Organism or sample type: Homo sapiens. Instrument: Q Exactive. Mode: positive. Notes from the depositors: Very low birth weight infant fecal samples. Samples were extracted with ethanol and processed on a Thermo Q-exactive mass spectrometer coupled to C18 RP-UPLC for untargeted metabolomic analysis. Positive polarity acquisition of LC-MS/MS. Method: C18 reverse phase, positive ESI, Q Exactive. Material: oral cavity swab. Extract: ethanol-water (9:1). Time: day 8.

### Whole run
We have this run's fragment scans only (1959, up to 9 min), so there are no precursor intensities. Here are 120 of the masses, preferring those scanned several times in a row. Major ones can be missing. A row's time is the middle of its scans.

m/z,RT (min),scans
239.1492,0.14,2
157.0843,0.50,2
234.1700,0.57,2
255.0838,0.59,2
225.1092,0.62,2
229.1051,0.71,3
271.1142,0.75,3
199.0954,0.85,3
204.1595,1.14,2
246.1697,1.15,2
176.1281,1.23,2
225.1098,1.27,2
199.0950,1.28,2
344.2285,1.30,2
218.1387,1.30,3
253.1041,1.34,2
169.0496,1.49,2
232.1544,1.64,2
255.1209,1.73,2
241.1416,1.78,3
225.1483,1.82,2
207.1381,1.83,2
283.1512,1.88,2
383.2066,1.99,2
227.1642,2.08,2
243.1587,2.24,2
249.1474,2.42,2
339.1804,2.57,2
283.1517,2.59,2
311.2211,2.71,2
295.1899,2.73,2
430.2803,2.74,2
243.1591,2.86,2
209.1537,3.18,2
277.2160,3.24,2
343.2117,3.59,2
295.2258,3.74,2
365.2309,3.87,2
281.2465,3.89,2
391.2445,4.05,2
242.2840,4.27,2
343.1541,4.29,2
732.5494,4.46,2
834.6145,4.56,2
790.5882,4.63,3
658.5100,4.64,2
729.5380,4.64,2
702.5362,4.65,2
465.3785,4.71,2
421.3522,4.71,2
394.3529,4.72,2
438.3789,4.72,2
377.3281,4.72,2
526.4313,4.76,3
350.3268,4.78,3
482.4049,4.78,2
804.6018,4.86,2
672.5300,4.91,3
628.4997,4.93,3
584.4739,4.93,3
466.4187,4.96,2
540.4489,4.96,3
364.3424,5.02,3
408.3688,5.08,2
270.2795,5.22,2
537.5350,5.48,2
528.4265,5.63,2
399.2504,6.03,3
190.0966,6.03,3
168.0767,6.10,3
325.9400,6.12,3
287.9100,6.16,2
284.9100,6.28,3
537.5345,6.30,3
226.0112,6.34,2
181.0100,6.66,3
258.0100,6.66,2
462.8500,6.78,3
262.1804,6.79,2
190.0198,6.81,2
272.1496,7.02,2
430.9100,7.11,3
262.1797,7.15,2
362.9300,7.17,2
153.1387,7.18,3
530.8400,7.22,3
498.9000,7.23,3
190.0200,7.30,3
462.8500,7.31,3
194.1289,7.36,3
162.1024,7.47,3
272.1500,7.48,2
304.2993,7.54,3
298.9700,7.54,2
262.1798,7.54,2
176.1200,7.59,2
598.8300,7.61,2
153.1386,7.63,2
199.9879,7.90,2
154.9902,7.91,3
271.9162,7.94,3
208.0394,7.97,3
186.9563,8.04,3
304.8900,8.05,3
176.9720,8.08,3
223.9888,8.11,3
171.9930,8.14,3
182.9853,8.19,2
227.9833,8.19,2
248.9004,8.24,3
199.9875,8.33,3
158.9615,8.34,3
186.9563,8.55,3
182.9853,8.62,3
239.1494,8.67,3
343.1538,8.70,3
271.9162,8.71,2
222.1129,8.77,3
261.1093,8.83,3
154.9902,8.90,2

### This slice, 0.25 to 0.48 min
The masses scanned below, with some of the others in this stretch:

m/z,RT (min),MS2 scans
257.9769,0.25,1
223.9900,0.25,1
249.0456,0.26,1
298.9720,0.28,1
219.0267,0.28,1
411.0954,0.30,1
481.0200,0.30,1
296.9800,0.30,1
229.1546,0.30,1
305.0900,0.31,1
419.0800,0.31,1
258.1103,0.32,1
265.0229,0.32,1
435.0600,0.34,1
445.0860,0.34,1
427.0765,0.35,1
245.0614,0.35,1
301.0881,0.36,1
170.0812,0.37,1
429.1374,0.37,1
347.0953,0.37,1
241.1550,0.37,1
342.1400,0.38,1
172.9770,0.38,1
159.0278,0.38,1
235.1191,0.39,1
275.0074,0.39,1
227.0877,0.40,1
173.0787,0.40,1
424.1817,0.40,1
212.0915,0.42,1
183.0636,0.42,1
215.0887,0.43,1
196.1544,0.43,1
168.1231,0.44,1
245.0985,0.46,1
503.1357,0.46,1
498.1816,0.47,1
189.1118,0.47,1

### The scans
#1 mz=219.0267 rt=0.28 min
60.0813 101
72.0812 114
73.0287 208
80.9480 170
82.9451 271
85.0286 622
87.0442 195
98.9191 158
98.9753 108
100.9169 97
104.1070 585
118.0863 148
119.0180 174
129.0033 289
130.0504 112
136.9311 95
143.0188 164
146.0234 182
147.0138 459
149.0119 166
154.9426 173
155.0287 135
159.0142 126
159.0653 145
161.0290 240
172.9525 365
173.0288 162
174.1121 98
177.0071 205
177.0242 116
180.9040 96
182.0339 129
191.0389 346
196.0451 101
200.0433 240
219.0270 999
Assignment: Tentative composition C6H12KO6+. A better scan would help confirm this. Much of the strong signal is not assigned to this ion.

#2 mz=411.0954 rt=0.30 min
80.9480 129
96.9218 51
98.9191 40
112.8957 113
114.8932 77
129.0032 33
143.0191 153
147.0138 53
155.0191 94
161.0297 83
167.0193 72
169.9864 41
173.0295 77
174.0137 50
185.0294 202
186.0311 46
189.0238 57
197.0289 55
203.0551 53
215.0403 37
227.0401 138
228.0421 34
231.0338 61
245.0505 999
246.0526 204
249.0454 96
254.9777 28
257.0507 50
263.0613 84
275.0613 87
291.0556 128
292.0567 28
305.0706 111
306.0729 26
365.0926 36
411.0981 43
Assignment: Ranked ion formulas (unconfirmed): C15H25O9P2+, score 0.30.

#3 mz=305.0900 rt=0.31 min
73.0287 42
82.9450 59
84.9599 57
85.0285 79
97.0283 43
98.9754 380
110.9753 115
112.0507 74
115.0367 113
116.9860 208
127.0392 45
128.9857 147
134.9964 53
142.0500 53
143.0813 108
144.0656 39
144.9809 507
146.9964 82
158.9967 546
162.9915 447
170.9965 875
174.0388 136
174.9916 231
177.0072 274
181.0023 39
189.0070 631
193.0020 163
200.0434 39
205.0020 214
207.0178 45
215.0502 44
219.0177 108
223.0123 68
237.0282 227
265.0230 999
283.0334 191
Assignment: Mass differences fit C5H8 to 237.0282. Low-mass fragments fit 143.0813 C6H11N2O2+, 142.0500 C6H8NO3+, 85.0285 C4H5O2+.

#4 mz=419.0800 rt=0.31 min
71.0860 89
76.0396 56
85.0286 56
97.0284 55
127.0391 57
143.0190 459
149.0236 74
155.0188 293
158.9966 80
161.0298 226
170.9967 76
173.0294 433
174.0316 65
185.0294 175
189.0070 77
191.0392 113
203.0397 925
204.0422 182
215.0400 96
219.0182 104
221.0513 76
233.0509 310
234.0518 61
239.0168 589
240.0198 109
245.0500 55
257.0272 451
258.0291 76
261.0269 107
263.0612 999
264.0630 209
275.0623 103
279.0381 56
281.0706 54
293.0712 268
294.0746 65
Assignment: Mass differences fit C6H10O5 to 257.0272, C6H12O6 to 239.0168. Low-mass fragments fit 85.0286 C4H5O2+, 76.0396 C2H6NO2+, 71.0860 C5H11+.

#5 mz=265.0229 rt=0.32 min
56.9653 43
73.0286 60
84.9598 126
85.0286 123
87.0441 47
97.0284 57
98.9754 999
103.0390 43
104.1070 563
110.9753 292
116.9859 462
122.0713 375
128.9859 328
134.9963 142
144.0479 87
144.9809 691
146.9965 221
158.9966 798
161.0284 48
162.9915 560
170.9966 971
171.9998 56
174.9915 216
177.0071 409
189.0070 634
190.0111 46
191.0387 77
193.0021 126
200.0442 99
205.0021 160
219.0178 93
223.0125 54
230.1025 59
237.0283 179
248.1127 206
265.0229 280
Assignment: Probably not a sample metabolite as such: calcium adduct ion, CaC7H13O8+.

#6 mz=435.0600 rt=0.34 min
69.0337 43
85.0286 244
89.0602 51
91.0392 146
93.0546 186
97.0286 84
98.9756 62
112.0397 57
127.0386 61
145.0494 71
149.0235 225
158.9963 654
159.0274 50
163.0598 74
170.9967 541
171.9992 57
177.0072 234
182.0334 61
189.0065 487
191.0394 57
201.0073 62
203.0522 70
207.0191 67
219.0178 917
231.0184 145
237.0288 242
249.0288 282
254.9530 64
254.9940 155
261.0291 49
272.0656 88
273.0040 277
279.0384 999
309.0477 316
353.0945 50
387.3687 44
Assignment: Likely metal adduct ion.

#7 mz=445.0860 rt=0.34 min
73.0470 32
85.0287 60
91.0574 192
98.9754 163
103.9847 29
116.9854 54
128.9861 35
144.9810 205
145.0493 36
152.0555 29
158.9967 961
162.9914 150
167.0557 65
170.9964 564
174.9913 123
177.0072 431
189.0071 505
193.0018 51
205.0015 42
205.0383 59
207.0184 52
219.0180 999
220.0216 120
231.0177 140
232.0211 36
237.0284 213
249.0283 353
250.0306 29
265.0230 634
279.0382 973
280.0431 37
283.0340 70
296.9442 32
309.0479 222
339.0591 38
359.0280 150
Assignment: Mass differences fit C6H12O6 to 265.0230. Low-mass fragments fit 85.0287 C4H5O2+.

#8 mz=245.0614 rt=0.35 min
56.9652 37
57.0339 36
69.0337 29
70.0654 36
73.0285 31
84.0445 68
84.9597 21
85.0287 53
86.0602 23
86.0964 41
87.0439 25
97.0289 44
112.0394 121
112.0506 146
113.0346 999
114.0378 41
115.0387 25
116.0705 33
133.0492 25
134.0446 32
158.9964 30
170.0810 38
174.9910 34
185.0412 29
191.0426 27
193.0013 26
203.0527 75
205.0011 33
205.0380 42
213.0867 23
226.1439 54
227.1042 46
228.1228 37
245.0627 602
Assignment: Tentative composition C8H14NaO7+. A better scan would help confirm this. Much of the strong signal is not assigned to this ion.

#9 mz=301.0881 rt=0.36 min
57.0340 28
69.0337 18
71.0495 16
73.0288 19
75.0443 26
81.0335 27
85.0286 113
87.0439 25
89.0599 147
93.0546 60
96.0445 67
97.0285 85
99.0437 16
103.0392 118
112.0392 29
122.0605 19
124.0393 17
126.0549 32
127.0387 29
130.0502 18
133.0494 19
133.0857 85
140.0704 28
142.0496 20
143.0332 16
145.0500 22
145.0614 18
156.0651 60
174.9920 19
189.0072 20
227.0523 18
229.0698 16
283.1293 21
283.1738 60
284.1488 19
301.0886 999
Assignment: The ion is C11H18NaO8+. A better scan would help confirm this.
Peaks:
  57.0340 C3H5O+
  69.0337 C4H5O+
  71.0495 C4H7O+
  73.0288 C3H5O2+
  75.0443 C3H7O2+
  81.0335 C5H5O+
  85.0286 C4H5O2+
  87.0439 C4H7O2+
  89.0599 C4H9O2+
  93.0546 C3H9O3+
  97.0285 C5H5O2+
  99.0437 C5H7O2+
  103.0392 C4H7O3+ loss of C7H11NaO5
  127.0387 C6H7O3+ loss of C5H11NaO5
  133.0494 C5H9O4+ loss of C6H9NaO4
  133.0857 C6H13O3+ loss of C5H5NaO5
  143.0332 C6H7O4+ loss of C5H11NaO4
  145.0500 C6H9O4+ loss of C5H9NaO4
  145.0614 C8H10NaO+ loss of C3H8O7
  227.0523 C8H12NaO6+ loss of C3H6O2
  301.0886 C11H18NaO8+ precursor

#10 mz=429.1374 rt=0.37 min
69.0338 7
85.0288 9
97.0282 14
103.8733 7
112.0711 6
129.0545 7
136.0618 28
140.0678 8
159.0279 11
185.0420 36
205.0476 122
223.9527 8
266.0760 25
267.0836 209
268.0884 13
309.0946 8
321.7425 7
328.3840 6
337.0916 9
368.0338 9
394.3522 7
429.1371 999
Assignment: [M+Na]+ of C17H26O11; a weak lead is COc1cc(C(O)C(O)CO)cc(OC)c1OC1OC(CO)C(O)C(O)C1O or something close to it. Class: Organooxygen compounds.
Peaks:
  85.0288 C4H5O2+
  97.0282 C5H5O2+
  159.0279 C6H7O5+
  185.0420 C6H10NaO5+
  205.0476 C9H10NaO4+
  266.0760 C11H15NaO6+•
  267.0836 C11H16NaO6+ loss of C6H10O5
  429.1371 C17H26NaO11+ precursor

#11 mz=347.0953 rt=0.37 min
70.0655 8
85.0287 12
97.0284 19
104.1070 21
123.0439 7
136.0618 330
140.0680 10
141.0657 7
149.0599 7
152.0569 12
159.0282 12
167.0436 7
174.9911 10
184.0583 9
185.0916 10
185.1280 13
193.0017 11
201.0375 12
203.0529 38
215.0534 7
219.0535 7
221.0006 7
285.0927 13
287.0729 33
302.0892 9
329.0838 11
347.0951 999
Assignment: Tentative composition C12H20NaO10+. A better scan would help confirm this.

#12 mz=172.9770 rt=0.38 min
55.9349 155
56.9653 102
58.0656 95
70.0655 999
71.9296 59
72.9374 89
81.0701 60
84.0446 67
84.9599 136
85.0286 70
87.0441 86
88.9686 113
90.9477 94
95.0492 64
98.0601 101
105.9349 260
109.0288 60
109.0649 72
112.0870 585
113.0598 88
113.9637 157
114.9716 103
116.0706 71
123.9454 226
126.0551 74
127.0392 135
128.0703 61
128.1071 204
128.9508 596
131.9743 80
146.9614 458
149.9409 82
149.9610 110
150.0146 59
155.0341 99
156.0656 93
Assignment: Probably not a sample metabolite as such: iron adduct ion, FeC4H7NO3+.

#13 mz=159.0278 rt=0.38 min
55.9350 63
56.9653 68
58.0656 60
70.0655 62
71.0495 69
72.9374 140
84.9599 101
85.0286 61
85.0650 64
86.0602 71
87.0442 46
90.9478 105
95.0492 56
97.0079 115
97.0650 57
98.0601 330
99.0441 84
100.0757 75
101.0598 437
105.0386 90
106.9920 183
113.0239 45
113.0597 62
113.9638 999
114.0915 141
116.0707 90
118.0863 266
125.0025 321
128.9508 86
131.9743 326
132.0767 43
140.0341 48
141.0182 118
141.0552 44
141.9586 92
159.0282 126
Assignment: Tentative composition C6H7O5+. The call may need more than this one scan. Much of the strong signal is not assigned to this ion.

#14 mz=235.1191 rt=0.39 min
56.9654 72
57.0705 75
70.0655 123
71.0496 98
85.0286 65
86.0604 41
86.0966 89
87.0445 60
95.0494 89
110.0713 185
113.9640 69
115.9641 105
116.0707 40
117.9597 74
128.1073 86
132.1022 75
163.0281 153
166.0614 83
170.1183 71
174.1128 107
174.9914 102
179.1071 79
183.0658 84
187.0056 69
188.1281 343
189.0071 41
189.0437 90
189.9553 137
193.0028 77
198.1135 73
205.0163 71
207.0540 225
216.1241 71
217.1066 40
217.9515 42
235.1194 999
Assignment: The ion is C11H15N4O2+. A better scan would help confirm this.

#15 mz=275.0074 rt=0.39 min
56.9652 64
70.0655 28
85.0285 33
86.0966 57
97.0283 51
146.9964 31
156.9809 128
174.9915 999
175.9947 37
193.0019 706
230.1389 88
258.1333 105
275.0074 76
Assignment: Likely metal adduct ion. A better scan would help confirm this.

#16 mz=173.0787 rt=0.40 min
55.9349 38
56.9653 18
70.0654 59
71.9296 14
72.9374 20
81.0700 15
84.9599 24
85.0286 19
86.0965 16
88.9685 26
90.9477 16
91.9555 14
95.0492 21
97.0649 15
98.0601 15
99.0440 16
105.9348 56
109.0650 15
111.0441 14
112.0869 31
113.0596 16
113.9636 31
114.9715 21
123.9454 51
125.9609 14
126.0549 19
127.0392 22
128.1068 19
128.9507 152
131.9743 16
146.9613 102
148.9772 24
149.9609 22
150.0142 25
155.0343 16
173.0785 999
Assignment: Low-mass fragments fit 70.0654 C4H8N+.

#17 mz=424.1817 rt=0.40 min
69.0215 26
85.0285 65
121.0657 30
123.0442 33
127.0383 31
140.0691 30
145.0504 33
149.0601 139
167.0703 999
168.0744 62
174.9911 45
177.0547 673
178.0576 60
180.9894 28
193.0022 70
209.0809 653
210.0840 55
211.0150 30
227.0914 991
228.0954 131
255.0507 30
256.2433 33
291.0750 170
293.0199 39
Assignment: Comes out with scan 10, and together they fit one molecule, C17H26O11, as [M+Na]+ there and [M+NH4]+ here. So this ion is probably C17H30NO11+.
Peaks:
  85.0285 C4H5O2+
  149.0601 C9H9O2+
  167.0703 C9H11O3+
  177.0547 C10H9O3+
  209.0809 C11H13O4+
  227.0914 C11H15O5+ loss of C6H15NO6
  291.0750 C14H13NO6+•
Chance of each structure for C17H26O11 [M+NH4]+:
  COc1cc(C(O)C(O)CO)cc(OC)c1OC1OC(CO)C(O)C(O)C1O (0.15)
  COc1cc(C(O)C(CO)OC2OC(CO)C(O)C(O)C2O)cc(OC)c1O (0.13)
  COc1cc(C(OC2OC(CO)C(O)C(O)C2O)C(O)CO)cc(OC)c1O (0.12)
  COc1cc(C(O)C(O)COC2OC(CO)C(O)C(O)C2O)cc(OC)c1O (0.03)
  not listed (0.57)

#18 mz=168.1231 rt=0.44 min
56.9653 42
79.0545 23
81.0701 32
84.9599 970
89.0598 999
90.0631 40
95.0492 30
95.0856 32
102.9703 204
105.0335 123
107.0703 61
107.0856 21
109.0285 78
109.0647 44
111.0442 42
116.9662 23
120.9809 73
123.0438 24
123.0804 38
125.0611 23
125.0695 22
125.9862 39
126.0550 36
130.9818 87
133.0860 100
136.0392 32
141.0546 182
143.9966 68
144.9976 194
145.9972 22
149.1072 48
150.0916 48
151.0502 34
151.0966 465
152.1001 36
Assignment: Tentatively Triethylene glycol, OCCOCCOCCO (C6H14O4, [M+NH4]+).

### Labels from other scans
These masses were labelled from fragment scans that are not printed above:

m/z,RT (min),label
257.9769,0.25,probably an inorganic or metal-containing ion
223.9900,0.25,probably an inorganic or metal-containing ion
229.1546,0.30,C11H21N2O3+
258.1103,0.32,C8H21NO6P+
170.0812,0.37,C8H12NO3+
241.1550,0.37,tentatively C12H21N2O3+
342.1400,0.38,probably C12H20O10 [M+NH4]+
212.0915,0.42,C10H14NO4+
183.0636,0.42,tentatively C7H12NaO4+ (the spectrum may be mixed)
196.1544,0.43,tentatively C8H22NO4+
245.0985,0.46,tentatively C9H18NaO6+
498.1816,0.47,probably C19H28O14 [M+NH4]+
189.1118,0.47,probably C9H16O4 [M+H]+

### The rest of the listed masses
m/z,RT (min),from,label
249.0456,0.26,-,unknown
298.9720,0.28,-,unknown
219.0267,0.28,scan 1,tentatively C6H12KO6+ (the spectrum may be mixed)
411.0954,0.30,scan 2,unknown
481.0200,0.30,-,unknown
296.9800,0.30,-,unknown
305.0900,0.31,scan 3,unknown
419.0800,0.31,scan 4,unknown
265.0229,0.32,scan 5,probably a calcium adduct ion
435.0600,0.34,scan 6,probably a metal adduct ion
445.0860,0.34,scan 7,unknown
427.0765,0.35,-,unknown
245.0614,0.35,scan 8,tentatively C8H14NaO7+ (the spectrum may be mixed)
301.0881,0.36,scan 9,probably C11H18NaO8+
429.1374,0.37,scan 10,"tentatively COc1cc(C(O)C(O)CO)cc(OC)c1OC1OC(CO)C(O)C(O)C1O or an isomer, C17H26O11 [M+Na]+"
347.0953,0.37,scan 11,tentatively C12H20NaO10+
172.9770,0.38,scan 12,probably an iron adduct ion
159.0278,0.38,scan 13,tentatively C6H7O5+ (the spectrum may be mixed)
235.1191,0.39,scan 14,probably C11H15N4O2+
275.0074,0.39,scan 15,probably a metal adduct ion
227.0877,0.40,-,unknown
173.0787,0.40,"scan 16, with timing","probably [M+Na]+ of the molecule that gives 168.1231 (tentatively Triethylene glycol), usually a lab contaminant"
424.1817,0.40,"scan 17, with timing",probably [M+NH4]+ of the molecule that gives 429.1374 (C17H26O11)
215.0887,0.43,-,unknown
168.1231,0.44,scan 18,"tentatively Triethylene glycol, C6H14O4 [M+NH4]+, usually a lab contaminant"
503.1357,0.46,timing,probably [M+Na]+ of the molecule that gives 498.1816 (C19H28O14)

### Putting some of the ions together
- At 0.37 min, 2 masses probably come from one molecule, tentatively COc1cc(C(O)C(O)CO)cc(OC)c1OC1OC(CO)C(O)C(O)C1O or an isomer (C17H26O11): 429.1374 [M+Na]+ and 424.1817 [M+NH4]+.
- At 0.44 min, 2 masses probably come from one molecule, tentatively Triethylene glycol (C6H14O4), usually a lab contaminant: 168.1231 [M+NH4]+ and 173.0787 [M+Na]+.
- At 0.47 min, 2 masses probably come from one molecule, C19H28O14: 498.1816 [M+NH4]+ and 503.1357 [M+Na]+.